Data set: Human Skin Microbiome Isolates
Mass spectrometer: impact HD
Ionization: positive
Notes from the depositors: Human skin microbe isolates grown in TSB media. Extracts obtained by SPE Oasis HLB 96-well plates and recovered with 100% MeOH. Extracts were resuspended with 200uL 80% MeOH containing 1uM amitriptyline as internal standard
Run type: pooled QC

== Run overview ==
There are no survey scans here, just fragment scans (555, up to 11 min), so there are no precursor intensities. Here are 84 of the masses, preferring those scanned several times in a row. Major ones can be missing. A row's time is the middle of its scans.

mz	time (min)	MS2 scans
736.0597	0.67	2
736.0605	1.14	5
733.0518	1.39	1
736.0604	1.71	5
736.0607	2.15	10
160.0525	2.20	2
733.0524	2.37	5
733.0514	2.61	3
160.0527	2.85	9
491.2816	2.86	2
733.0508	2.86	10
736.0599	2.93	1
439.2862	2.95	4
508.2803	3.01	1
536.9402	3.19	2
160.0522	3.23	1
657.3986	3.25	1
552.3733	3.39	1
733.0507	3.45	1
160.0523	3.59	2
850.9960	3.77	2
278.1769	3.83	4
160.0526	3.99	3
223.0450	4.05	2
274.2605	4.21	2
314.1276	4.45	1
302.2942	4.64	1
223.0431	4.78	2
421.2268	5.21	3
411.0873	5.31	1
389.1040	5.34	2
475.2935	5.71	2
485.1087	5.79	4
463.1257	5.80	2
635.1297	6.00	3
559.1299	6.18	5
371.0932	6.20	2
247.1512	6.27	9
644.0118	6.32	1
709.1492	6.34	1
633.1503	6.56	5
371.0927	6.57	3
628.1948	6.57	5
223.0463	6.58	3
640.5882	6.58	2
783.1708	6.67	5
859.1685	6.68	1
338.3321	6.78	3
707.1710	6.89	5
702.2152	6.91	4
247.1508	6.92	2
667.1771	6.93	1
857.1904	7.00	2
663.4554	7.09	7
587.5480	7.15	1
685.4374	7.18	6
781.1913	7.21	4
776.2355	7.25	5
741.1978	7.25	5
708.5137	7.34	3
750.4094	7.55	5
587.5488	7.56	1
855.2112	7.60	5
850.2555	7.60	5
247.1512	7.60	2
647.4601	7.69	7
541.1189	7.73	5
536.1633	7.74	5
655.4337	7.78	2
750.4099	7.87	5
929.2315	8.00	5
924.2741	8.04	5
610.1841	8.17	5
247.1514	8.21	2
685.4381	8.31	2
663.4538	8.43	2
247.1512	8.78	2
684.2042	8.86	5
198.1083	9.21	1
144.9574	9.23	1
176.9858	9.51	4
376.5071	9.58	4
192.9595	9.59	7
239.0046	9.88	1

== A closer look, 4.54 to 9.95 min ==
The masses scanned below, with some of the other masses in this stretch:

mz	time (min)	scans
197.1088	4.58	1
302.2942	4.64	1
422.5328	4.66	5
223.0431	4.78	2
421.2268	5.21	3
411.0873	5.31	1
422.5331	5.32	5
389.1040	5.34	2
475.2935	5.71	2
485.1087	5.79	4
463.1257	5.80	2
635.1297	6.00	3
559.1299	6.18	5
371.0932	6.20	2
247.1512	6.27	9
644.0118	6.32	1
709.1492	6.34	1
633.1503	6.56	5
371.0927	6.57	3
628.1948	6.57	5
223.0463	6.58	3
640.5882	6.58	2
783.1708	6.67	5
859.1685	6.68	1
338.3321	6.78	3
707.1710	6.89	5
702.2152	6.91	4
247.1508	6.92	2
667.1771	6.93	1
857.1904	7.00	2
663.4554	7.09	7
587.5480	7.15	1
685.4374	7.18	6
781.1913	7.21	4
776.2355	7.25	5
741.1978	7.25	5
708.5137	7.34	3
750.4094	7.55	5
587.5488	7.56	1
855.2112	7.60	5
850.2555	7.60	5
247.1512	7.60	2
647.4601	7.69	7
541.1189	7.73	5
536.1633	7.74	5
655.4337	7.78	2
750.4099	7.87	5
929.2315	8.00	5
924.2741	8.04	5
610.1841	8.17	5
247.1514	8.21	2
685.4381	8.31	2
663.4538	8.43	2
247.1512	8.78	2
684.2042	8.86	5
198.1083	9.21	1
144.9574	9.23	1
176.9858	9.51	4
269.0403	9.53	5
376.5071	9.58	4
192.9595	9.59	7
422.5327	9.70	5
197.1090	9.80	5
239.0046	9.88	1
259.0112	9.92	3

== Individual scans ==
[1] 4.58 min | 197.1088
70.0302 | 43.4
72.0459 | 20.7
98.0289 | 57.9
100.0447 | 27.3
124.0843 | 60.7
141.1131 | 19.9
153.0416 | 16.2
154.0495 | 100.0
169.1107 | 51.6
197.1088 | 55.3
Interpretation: No annotation.

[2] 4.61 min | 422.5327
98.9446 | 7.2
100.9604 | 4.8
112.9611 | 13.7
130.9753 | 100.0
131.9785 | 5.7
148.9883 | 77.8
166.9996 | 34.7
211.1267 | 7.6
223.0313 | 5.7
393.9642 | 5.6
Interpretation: Likely inorganic or metal-containing ion. Confidence 0.80.

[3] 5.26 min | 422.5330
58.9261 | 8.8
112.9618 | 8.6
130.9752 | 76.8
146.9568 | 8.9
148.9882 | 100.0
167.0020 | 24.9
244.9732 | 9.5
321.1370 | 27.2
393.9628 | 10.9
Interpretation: Likely inorganic or metal-containing ion. This scan alone may not settle the call. Confidence 0.78.

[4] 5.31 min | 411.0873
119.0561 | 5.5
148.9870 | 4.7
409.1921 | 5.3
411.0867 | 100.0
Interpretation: Likely inorganic or metal-containing ion. This scan alone may not settle the call. Confidence 0.78.

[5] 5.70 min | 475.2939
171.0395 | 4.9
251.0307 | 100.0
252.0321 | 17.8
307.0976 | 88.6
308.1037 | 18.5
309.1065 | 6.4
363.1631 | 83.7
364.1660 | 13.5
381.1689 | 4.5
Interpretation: Best ion formula, uncertain: C26H35N8O+. This ion alone may not settle the call. Some main peaks are unassigned, so the spectrum may be mixed.

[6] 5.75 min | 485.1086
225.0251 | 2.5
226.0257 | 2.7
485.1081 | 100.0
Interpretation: Likely siloxane background ion. This scan alone may not settle the call. Confidence 0.93.

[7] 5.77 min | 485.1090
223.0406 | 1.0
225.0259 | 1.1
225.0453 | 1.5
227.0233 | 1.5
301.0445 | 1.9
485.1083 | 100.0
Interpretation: Likely siloxane background ion. This scan alone may not settle the call. Confidence 0.93.

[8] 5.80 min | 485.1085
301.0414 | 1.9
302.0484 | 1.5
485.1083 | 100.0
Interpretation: Likely siloxane background ion. This scan alone may not settle the call. Confidence 0.93.

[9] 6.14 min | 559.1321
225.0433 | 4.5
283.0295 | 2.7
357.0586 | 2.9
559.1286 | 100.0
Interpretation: Best ion formula, uncertain: C26H25ClN6NaO3S+. This scan alone may not settle the call. Confidence 0.66.
Chance of each structure for C26H25ClN6O3S [M+Na]+:
- N#CCCN(C1CCCC1)S(=O)(=O)c1ccc(Nc2ncc3c(n2)-c2ccc(Cl)cc2NC(=O)C3)cc1, p=0.08
- [C-]#[N+]CCN(C1CCCC1)S(=O)(=O)c1ccc(Nc2ncc3c(n2)-c2ccc(Cl)cc2NC(=O)C3)cc1, p=0.03
- not listed, p=0.89

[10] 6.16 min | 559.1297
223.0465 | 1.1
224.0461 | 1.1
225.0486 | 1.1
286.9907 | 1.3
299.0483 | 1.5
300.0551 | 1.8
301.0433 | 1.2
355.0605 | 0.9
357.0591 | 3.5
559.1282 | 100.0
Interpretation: Best ion formula, uncertain: C26H25ClN6NaO3S+. This scan alone may not settle the call. Confidence 0.69.
Chance of each structure for C26H25ClN6O3S [M+Na]+:
- N#CCCN(C1CCCC1)S(=O)(=O)c1ccc(Nc2ncc3c(n2)-c2ccc(Cl)cc2NC(=O)C3)cc1, p=0.08
- [C-]#[N+]CCN(C1CCCC1)S(=O)(=O)c1ccc(Nc2ncc3c(n2)-c2ccc(Cl)cc2NC(=O)C3)cc1, p=0.03
- not listed, p=0.89

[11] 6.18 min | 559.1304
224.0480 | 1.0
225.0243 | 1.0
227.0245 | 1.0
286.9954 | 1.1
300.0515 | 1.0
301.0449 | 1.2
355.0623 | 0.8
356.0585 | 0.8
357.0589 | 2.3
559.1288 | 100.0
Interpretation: Best ion formula, uncertain: C26H25ClN6NaO3S+. This scan alone may not settle the call. Confidence 0.69.
Chance of each structure for C26H25ClN6O3S [M+Na]+:
- N#CCCN(C1CCCC1)S(=O)(=O)c1ccc(Nc2ncc3c(n2)-c2ccc(Cl)cc2NC(=O)C3)cc1, p=0.08
- [C-]#[N+]CCN(C1CCCC1)S(=O)(=O)c1ccc(Nc2ncc3c(n2)-c2ccc(Cl)cc2NC(=O)C3)cc1, p=0.03
- not listed, p=0.89

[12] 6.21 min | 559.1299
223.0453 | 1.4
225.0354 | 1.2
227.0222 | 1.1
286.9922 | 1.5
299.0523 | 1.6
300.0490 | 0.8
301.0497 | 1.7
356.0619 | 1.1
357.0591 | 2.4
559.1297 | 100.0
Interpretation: Best ion formula, uncertain: C26H25ClN6NaO3S+. This scan alone may not settle the call. Confidence 0.69.
Chance of each structure for C26H25ClN6O3S [M+Na]+:
- N#CCCN(C1CCCC1)S(=O)(=O)c1ccc(Nc2ncc3c(n2)-c2ccc(Cl)cc2NC(=O)C3)cc1, p=0.08
- [C-]#[N+]CCN(C1CCCC1)S(=O)(=O)c1ccc(Nc2ncc3c(n2)-c2ccc(Cl)cc2NC(=O)C3)cc1, p=0.03
- not listed, p=0.89

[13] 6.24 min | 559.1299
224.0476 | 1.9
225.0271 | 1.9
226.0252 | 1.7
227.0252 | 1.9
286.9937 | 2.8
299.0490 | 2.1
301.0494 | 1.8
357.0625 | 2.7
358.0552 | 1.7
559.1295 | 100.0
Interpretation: Best ion formula, uncertain: C26H25ClN6NaO3S+. This scan alone may not settle the call. Confidence 0.69.
Chance of each structure for C26H25ClN6O3S [M+Na]+:
- N#CCCN(C1CCCC1)S(=O)(=O)c1ccc(Nc2ncc3c(n2)-c2ccc(Cl)cc2NC(=O)C3)cc1, p=0.08
- [C-]#[N+]CCN(C1CCCC1)S(=O)(=O)c1ccc(Nc2ncc3c(n2)-c2ccc(Cl)cc2NC(=O)C3)cc1, p=0.03
- not listed, p=0.89

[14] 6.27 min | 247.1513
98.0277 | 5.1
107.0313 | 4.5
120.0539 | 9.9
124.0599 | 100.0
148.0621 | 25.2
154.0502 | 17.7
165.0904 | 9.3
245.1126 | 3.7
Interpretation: No annotation.

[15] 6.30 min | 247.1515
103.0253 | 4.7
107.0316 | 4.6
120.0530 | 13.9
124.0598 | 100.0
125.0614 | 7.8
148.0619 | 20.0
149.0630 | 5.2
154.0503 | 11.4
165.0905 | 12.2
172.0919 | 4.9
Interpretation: Not annotated.

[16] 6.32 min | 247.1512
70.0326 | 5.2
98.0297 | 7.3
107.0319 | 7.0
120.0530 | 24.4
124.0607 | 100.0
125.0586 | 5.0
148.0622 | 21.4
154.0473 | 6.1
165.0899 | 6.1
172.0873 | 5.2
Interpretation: Not annotated.

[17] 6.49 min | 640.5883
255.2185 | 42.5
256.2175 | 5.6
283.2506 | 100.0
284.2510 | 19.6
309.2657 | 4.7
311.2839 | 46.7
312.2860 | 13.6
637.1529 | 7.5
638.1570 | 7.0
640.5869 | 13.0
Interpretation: Best ion formula, uncertain: C39H78NO5+. Confidence 0.69.

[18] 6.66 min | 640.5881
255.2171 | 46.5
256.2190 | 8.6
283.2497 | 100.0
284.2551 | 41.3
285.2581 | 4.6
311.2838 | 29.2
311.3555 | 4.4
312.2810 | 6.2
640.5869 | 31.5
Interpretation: Best ion formula, uncertain: C39H78NO5+.

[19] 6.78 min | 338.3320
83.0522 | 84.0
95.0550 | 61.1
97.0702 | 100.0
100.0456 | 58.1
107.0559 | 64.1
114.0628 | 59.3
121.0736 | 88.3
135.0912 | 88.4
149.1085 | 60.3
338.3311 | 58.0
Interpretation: Small ions: 135.0912 C8H11N2+.

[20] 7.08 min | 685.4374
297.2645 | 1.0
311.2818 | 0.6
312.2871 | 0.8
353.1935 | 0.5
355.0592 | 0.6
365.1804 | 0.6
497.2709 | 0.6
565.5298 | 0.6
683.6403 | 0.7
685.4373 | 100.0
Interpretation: Best ion formula, uncertain: C37H67O7P2+. This scan alone may not settle the call.

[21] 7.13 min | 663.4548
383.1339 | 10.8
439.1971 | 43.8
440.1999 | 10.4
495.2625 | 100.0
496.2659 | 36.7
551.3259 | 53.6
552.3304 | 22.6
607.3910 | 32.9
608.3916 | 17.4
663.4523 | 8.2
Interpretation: Mass differences fit C4H8 to 607.3910. The ion is C42H64O4P+. This scan alone may not settle the call.

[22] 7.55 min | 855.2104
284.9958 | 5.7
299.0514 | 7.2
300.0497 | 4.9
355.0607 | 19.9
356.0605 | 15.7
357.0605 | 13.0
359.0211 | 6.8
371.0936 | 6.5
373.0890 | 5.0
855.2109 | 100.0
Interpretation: Best ion formula, uncertain: C42H40NaO18+. This scan alone may not settle the call. Confidence 0.82.

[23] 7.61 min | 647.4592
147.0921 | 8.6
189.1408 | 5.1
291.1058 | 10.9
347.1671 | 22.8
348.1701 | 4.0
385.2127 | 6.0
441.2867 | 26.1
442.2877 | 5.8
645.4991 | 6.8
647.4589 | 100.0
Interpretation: The ion is C42H64O3P+. This scan alone may not settle the call.

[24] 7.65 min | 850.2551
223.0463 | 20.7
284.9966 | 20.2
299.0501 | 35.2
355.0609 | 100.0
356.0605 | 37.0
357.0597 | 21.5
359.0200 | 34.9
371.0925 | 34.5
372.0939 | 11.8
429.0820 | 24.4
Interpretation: Best ion formula, uncertain: C42H44NO18+. This ion alone may not settle the call. Confidence 0.78.

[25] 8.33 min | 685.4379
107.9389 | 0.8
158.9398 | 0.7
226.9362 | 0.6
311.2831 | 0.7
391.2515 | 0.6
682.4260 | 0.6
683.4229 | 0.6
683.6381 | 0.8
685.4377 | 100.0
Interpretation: The ion is C42H63NaO4P+. This ion alone may not settle the call.

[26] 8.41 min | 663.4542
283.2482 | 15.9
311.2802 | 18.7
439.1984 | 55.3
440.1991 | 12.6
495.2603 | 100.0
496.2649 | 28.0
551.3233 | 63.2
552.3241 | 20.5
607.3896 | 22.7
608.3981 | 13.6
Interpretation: Mass differences fit C4H8 to 607.3896. The ion is C42H64O4P+. This scan alone may not settle the call. Some main peaks are unassigned, so the spectrum may be mixed.

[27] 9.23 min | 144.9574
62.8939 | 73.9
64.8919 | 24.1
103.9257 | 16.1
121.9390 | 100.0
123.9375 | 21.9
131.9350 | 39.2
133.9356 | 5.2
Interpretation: Likely inorganic or metal-containing ion. Confidence 0.80.

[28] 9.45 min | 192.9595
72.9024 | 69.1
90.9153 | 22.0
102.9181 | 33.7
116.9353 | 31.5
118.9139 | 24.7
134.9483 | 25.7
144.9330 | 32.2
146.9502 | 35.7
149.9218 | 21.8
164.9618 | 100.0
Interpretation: Likely inorganic or metal-containing ion. Confidence 0.80.

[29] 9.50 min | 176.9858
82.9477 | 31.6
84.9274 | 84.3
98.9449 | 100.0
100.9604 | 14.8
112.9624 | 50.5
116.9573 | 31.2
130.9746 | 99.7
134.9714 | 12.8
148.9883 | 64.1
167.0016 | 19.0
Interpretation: Likely inorganic or metal-containing ion. Confidence 0.80.

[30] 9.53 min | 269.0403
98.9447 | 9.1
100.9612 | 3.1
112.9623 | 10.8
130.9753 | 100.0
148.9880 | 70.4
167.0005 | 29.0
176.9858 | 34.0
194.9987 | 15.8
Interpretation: Likely inorganic or metal-containing ion. Confidence 0.80.

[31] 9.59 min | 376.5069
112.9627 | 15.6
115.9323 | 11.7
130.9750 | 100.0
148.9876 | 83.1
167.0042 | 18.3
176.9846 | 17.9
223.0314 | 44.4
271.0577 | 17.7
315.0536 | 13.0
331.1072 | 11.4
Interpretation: Likely inorganic or metal-containing ion. This scan alone may not settle the call. Confidence 0.78.

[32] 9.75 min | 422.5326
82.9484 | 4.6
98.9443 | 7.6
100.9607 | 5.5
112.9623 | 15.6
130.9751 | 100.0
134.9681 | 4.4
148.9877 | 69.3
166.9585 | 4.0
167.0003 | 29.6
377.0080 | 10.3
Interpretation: Likely inorganic or metal-containing ion. Confidence 0.80.

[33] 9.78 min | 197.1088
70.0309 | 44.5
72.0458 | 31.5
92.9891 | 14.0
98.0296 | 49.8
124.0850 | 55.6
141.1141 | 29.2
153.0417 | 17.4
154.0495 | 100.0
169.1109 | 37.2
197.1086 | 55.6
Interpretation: Likely inorganic or metal-containing ion. This scan alone may not settle the call. Confidence 0.69.

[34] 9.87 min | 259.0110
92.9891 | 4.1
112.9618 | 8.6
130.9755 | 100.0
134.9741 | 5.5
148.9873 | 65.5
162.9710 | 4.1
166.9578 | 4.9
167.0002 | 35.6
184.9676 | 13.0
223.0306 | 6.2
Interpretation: Likely inorganic or metal-containing ion. This scan alone may not settle the call. Confidence 0.78.

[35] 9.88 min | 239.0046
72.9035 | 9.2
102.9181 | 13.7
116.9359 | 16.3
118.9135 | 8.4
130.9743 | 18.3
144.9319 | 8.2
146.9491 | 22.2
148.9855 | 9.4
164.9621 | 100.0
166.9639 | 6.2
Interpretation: Likely inorganic or metal-containing ion. Confidence 0.80.

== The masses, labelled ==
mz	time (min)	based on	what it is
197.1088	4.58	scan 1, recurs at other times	unknown (perhaps background, or a peak's tail)
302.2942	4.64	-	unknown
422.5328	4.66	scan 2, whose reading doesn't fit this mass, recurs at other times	unknown (perhaps background, or a peak's tail)
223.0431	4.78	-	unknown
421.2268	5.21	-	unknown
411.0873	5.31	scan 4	probably an inorganic or metal-containing ion
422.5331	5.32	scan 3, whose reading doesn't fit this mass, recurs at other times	unknown (perhaps background, or a peak's tail)
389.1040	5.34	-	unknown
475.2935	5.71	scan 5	tentatively C26H35N8O+ (the spectrum may be mixed)
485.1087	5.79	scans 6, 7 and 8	probably a siloxane background ion
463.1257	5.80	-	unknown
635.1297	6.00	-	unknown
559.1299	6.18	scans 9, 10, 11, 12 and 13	tentatively C26H25ClN6NaO3S+
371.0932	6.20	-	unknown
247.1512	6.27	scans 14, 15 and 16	unknown
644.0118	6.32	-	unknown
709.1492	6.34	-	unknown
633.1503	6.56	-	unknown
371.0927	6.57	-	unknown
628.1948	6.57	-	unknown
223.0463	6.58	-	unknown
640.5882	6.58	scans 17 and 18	tentatively C39H78NO5+
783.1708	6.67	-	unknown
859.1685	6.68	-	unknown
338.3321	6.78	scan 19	unknown
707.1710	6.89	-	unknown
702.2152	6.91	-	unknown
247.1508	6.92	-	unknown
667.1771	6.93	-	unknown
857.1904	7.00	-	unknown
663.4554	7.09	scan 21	probably C42H64O4P+
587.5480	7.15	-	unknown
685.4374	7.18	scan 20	tentatively C37H67O7P2+
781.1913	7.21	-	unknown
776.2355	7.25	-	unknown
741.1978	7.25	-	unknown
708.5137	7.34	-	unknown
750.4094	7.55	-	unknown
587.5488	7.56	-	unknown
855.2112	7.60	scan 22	tentatively C42H40NaO18+
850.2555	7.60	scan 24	tentatively C42H44NO18+
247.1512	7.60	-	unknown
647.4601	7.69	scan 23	probably C42H64O3P+
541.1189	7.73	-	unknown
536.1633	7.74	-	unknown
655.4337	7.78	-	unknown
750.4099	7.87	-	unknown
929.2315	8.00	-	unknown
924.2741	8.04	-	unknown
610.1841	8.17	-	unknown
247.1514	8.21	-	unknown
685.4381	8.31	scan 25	probably C42H63NaO4P+
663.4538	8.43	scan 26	probably C42H64O4P+ (the spectrum may be mixed)
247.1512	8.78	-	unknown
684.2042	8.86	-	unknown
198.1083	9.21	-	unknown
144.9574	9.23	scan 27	probably an inorganic or metal-containing ion
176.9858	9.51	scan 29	probably an inorganic or metal-containing ion
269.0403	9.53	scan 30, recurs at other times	probably an inorganic or metal-containing ion (perhaps background, or a peak's tail)
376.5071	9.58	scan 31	probably an inorganic or metal-containing ion
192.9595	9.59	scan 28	probably an inorganic or metal-containing ion
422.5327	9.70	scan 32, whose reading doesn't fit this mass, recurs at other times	unknown (perhaps background, or a peak's tail)
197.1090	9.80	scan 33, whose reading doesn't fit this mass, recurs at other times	unknown (perhaps background, or a peak's tail)
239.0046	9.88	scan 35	probably an inorganic or metal-containing ion
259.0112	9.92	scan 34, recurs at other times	probably an inorganic or metal-containing ion (perhaps background, or a peak's tail)